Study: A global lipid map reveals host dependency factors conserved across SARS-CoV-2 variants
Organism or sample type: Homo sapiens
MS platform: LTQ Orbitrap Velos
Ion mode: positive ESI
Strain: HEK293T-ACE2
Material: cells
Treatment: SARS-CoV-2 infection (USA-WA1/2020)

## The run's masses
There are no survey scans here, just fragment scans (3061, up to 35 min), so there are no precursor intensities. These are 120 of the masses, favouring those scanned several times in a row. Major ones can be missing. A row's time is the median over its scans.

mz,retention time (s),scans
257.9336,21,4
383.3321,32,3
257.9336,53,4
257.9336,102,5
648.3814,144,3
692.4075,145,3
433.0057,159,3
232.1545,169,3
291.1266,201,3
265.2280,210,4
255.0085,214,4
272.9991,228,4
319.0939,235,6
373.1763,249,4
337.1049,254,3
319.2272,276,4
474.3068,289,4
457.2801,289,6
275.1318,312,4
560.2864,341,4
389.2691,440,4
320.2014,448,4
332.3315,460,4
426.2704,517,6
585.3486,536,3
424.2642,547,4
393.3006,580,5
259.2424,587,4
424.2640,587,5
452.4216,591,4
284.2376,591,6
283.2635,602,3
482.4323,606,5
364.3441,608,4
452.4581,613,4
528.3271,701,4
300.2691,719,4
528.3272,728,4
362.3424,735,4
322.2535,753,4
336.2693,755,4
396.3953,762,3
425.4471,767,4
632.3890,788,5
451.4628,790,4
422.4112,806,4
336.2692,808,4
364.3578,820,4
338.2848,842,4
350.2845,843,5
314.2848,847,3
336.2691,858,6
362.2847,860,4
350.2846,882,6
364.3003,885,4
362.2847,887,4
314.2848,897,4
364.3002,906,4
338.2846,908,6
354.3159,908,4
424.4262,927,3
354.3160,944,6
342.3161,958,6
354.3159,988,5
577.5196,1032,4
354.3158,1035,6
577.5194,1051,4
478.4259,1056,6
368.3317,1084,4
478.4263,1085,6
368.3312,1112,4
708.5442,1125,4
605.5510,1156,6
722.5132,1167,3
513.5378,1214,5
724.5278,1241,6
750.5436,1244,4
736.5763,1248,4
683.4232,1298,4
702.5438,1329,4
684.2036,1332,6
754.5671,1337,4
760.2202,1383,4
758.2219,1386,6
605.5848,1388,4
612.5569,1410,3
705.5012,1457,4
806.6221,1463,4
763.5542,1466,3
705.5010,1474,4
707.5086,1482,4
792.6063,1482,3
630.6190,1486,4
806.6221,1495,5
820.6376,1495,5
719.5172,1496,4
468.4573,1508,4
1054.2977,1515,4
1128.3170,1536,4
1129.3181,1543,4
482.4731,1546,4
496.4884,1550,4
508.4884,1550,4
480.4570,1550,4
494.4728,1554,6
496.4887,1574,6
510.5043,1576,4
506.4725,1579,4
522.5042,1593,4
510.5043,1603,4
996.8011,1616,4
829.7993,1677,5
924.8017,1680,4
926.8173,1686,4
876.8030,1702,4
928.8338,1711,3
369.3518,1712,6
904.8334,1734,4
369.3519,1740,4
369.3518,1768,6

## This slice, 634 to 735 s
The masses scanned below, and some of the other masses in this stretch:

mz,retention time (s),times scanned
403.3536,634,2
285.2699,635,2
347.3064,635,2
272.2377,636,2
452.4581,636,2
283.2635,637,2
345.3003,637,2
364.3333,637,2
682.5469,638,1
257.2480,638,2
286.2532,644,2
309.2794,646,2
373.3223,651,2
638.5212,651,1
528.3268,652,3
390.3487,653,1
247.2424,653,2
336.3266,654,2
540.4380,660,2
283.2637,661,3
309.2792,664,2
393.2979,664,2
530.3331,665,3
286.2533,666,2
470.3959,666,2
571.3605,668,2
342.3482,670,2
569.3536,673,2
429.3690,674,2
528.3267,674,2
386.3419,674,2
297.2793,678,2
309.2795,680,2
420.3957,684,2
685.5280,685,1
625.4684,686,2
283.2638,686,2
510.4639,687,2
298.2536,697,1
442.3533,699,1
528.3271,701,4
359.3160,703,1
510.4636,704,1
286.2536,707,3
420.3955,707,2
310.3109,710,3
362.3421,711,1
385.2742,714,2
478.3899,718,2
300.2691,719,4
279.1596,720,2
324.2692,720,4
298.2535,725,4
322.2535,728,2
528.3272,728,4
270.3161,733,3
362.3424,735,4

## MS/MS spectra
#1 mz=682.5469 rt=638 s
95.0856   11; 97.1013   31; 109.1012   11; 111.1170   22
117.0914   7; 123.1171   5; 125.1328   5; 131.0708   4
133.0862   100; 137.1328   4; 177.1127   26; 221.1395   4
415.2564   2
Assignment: Ion C36H76NO10+, likely [M+NH4]+ of C36H72O10; structure open.
Peak formulas, by exact mass: m/z 125.1328 C9H17+; m/z 123.1171 C9H15+; m/z 117.0914 C6H13O2+; m/z 111.1170 C8H15+; m/z 109.1012 C8H13+; m/z 97.1013 C7H13+; m/z 95.0856 C7H11+
Candidates for C36H72O10 [M+NH4]+, with the chance of each: CCCCCCCCC=CCCCCCCCCOCCOCCOCCOCCOCCOCCOCCOCCOCCO 0.47; other 0.53

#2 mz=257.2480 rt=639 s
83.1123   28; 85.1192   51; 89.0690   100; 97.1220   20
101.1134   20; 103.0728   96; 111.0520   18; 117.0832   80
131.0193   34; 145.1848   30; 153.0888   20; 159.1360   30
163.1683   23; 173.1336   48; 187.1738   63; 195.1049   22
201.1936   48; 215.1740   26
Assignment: Ion formula C16H33O2+; adduct and structure open. This scan alone may not settle the call. Much of the strong signal is not assigned to this ion.

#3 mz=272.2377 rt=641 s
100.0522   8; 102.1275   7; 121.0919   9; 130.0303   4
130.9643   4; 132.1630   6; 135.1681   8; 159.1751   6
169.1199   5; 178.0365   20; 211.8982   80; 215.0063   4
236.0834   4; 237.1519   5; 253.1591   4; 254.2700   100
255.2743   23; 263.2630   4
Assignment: By mass alone: 102.1275 C6H16N+. Formula: undetermined. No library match.

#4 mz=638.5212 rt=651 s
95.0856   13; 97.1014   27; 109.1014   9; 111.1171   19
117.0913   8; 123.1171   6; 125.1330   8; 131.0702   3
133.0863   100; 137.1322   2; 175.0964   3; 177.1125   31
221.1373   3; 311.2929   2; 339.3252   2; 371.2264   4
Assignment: Tentatively CCCCCCCCC=CCCCCCCCCOCCOCCOCCOCCOCCOCCOCCOCCO or a related isomer (C34H68O9, [M+NH4]+).
Peak formulas, by exact mass: m/z 125.1330 C9H17+; m/z 123.1171 C9H15+; m/z 117.0913 C6H13O2+; m/z 111.1171 C8H15+; m/z 109.1014 C8H13+; m/z 97.1014 C7H13+; m/z 95.0856 C7H11+

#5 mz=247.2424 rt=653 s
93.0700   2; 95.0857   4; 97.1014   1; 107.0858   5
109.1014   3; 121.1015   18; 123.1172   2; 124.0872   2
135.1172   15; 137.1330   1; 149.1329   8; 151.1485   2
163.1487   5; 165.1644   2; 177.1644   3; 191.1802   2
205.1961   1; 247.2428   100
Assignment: Ion formula C18H31+; adduct and structure open.
Peak formulas, by exact mass: m/z 247.2428 C18H31+ precursor; m/z 205.1961 C15H25+ loss of C3H6; m/z 191.1802 C14H23+ loss of C4H8; m/z 177.1644 C13H21+ loss of C5H10; m/z 165.1644 C12H21+ loss of C6H10; m/z 163.1487 C12H19+ loss of C6H12; m/z 151.1485 C11H19+ loss of C7H12; m/z 149.1329 C11H17+ loss of C7H14; m/z 137.1330 C10H17+ loss of C8H14; m/z 135.1172 C10H15+ loss of C8H16; m/z 123.1172 C9H15+ loss of C9H16; m/z 121.1015 C9H13+ loss of C9H18; m/z 109.1014 C8H13+ loss of C10H18; m/z 107.0858 C8H11+ loss of C10H20; m/z 97.1014 C7H13+ loss of C11H18; m/z 95.0857 C7H11+ loss of C11H20; m/z 93.0700 C7H9+ loss of C11H22

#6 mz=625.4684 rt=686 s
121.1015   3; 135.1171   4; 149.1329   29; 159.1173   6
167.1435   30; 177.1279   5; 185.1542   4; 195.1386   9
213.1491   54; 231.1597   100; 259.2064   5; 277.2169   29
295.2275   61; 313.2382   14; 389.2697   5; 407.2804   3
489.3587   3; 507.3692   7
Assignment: Best ion formula, uncertain: C36H65O8+.
Peak formulas, by exact mass: m/z 507.3692 C30H51O6+ loss of C6H14O2; m/z 313.2382 C18H33O4+; m/z 295.2275 C18H31O3+; m/z 277.2169 C18H29O2+; m/z 259.2064 C18H27O+; m/z 231.1597 C12H23O4+; m/z 213.1491 C12H21O3+; m/z 195.1386 C12H19O2+; m/z 177.1279 C12H17O+; m/z 167.1435 C11H19O+; m/z 159.1173 C12H15+; m/z 149.1329 C11H17+

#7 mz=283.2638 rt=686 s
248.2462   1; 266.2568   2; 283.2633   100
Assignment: Best ion formula, uncertain: C18H35O2+. This scan alone may not settle the call.

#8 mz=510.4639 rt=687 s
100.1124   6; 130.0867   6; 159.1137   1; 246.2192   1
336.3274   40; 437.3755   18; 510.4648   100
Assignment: Tentative formulas, best first: C30H60N3O3+ 0.80. The first would be C30H59N3O3 as [M+H]+. If C30H60N3O3+: fragments: 437.3755 C26H49N2O3+, 336.3274 C22H42NO+, 130.0867 C6H12NO2+, 100.1124 C6H14N+. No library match.

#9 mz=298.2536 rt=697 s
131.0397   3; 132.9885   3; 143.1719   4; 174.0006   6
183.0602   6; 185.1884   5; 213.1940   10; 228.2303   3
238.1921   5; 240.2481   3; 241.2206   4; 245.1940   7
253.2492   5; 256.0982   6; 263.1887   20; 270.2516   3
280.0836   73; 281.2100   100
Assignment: Best ion formula, uncertain: C21H32N+. This scan alone may not settle the call. Much of the strong signal is not assigned to this ion.

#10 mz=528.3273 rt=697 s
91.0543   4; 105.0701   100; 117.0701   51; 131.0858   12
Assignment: Tentative formulas, best first: C38H42NO+ 0.58. The first would be C38H41NO as [M+H]+. If C38H42NO+: fragments: 131.0858 C10H11+, 117.0701 C9H9+, 105.0701 C8H9+. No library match.

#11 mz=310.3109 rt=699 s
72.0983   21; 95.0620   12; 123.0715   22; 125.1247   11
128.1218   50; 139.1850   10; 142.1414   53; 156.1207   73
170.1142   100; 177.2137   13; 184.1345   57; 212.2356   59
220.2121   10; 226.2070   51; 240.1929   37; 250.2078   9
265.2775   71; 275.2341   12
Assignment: Best ion formula, uncertain: C20H40NO+. Much of the strong signal is not assigned to this ion.

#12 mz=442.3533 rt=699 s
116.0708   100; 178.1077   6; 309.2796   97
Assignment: Best ion formula, uncertain: C25H48NO5+.
Peak formulas, by exact mass: m/z 309.2796 C20H37O2+ loss of C5H11NO3; m/z 178.1077 C7H16NO4+; m/z 116.0708 C5H10NO2+

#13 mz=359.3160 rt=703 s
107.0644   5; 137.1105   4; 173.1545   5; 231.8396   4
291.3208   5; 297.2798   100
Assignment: Ion formula C21H43O4+; adduct and structure open.
Peak formulas, by exact mass: m/z 297.2798 C19H37O2+ loss of C2H6O2; m/z 173.1545 C10H21O2+ loss of C11H22O2
Candidates for C21H42O4 [M+H]+, with the chance of each: 2-(2-hydroxyethoxy)ethyl heptadecanoate, CCCCCCCCCCCCCCCCC(=O)OCCOCCO 0.17; other 0.83

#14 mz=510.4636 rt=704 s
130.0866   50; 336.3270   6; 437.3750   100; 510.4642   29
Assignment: Tentative formulas, best first: C30H60N3O3+ 0.78. The first would be C30H59N3O3 as [M+H]+. If C30H60N3O3+: fragments: 437.3750 C26H49N2O3+, 336.3270 C22H42NO+, 130.0866 C6H12NO2+. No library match.

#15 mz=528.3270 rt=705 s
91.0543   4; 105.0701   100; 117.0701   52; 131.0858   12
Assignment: Tentative formulas, best first: C38H42NO+ 0.70. The first would be C38H41NO as [M+H]+. If C38H42NO+: fragment formulas: 131.0858 C10H11+, 117.0701 C9H9+, 105.0701 C8H9+. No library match.

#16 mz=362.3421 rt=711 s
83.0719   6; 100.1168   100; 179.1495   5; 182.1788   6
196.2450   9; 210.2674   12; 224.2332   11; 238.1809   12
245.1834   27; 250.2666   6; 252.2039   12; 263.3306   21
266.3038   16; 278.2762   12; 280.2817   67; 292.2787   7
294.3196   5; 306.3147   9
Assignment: Best ion formula, uncertain: C24H44NO+. Much of the strong signal is not assigned to this ion.

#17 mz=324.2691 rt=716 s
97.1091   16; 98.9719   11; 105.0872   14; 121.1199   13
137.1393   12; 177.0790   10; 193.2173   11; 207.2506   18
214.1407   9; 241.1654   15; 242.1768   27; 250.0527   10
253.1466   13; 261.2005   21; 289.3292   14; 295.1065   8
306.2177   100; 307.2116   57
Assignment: Formula: undetermined. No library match.

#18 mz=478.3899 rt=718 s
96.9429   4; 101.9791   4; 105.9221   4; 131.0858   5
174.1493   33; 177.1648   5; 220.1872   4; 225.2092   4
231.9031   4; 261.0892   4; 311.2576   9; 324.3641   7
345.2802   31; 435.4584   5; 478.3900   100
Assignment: Best ion formula, uncertain: C29H52NO4+.
Peak formulas, by exact mass: m/z 478.3900 C29H52NO4+ precursor; m/z 345.2802 C23H37O2+ loss of C6H15NO2; m/z 324.3641 C22H46N+ loss of C7H6O4; m/z 311.2576 C19H35O3+ loss of C10H17NO; m/z 177.1648 C13H21+; m/z 174.1493 C9H20NO2+; m/z 131.0858 C10H11+

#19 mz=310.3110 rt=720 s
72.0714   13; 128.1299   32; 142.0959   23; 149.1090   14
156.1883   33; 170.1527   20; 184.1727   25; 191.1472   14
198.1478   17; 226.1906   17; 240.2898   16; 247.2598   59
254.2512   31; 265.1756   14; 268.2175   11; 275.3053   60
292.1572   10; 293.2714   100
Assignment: Best ion formula, uncertain: C20H40NO+. Much of the strong signal is not assigned to this ion.

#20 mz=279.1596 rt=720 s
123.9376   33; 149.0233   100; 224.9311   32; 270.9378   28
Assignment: Ion C16H23O4+, likely [M+H]+ of C16H22O4; structure open. Class: Benzene and substituted derivatives.
Peak formulas, by exact mass: m/z 149.0233 C8H5O3+ loss of C8H18O
Candidates for C16H22O4 [M+H]+, with the chance of each: Dibutyl phthalate, CCCCOC(=O)c1ccccc1C(=O)OCCCC 0.27; Octyl hydrogen phthalate, CCCCCCCCOC(=O)c1ccccc1C(=O)O 0.05; Diisobutyl phthalate, CC(C)COC(=O)c1ccccc1C(=O)OCC(C)C 0.04; other 0.64

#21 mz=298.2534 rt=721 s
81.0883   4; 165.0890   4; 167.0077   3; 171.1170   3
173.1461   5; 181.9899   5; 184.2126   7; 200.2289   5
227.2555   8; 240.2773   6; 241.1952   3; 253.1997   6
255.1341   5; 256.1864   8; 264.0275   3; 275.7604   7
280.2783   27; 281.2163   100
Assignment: Best ion formula, uncertain: C21H32N+. This scan alone may not settle the call.

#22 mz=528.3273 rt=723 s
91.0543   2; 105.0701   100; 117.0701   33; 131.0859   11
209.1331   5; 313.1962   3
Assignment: Tentative formulas, best first: C38H42NO+ 0.58; C28H51NO4PS+ 0.11. The first would be C38H41NO as [M+H]+. If C38H42NO+: assigned ions: 209.1331 C16H17+, 131.0859 C10H11+, 117.0701 C9H9+, 105.0701 C8H9+. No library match.

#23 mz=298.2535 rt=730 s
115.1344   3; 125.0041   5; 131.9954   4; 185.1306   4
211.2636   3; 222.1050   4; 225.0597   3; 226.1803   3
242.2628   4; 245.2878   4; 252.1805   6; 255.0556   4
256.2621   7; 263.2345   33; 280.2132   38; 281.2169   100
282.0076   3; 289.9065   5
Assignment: Best ion formula, uncertain: C21H32N+. This scan alone may not settle the call. Much of the strong signal is not assigned to this ion.

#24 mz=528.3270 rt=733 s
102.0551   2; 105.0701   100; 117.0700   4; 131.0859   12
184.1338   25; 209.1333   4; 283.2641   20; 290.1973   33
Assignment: By mass alone: 131.0859 C10H11+, 105.0701 C8H9+. Tentative formulas, best first: C26H46N3O8+ 0.09. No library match.

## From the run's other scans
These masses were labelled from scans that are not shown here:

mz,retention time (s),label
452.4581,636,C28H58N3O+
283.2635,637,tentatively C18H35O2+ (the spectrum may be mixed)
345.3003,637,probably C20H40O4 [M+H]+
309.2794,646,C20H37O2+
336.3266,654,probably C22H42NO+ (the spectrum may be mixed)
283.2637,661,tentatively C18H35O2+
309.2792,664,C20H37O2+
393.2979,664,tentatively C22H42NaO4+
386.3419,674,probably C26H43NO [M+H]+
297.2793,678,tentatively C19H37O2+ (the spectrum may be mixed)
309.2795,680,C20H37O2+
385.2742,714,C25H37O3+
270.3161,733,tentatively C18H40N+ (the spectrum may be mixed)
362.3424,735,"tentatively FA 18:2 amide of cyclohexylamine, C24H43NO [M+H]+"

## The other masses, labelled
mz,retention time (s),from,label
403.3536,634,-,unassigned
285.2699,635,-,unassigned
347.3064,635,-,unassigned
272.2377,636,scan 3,unassigned
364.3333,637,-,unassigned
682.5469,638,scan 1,"probably C36H72O10 [M+NH4]+, in a PEG-type series, so probably a contaminant"
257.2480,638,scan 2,probably C16H33O2+ (the spectrum may be mixed)
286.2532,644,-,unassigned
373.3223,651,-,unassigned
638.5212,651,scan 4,"tentatively CCCCCCCCC=CCCCCCCCCOCCOCCOCCOCCOCCOCCOCCOCCO or an isomer, C34H68O9 [M+NH4]+, usually a lab contaminant"
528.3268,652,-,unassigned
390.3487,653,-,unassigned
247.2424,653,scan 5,C18H31+
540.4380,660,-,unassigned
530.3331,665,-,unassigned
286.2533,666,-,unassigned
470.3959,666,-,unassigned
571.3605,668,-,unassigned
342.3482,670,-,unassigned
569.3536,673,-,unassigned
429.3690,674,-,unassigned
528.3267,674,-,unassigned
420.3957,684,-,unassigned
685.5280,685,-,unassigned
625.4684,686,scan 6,tentatively C36H65O8+
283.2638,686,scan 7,tentatively C18H35O2+
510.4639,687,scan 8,unassigned
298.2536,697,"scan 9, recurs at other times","tentatively C21H32N+ (the spectrum may be mixed) (perhaps background, or a peak's tail)"
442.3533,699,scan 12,tentatively C25H48NO5+
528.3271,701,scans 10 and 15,unassigned
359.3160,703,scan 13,C21H43O4+
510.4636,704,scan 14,unassigned
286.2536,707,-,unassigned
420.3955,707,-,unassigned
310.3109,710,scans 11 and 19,tentatively C20H40NO+ (the spectrum may be mixed)
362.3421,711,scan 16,tentatively C24H44NO+ (the spectrum may be mixed)
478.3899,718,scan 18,tentatively C29H52NO4+
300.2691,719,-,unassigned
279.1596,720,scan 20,probably C16H22O4 [M+H]+
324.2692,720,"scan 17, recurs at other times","unassigned (perhaps background, or a peak's tail)"
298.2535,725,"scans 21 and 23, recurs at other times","tentatively C21H32N+ (perhaps background, or a peak's tail)"
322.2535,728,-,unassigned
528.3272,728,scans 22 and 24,unassigned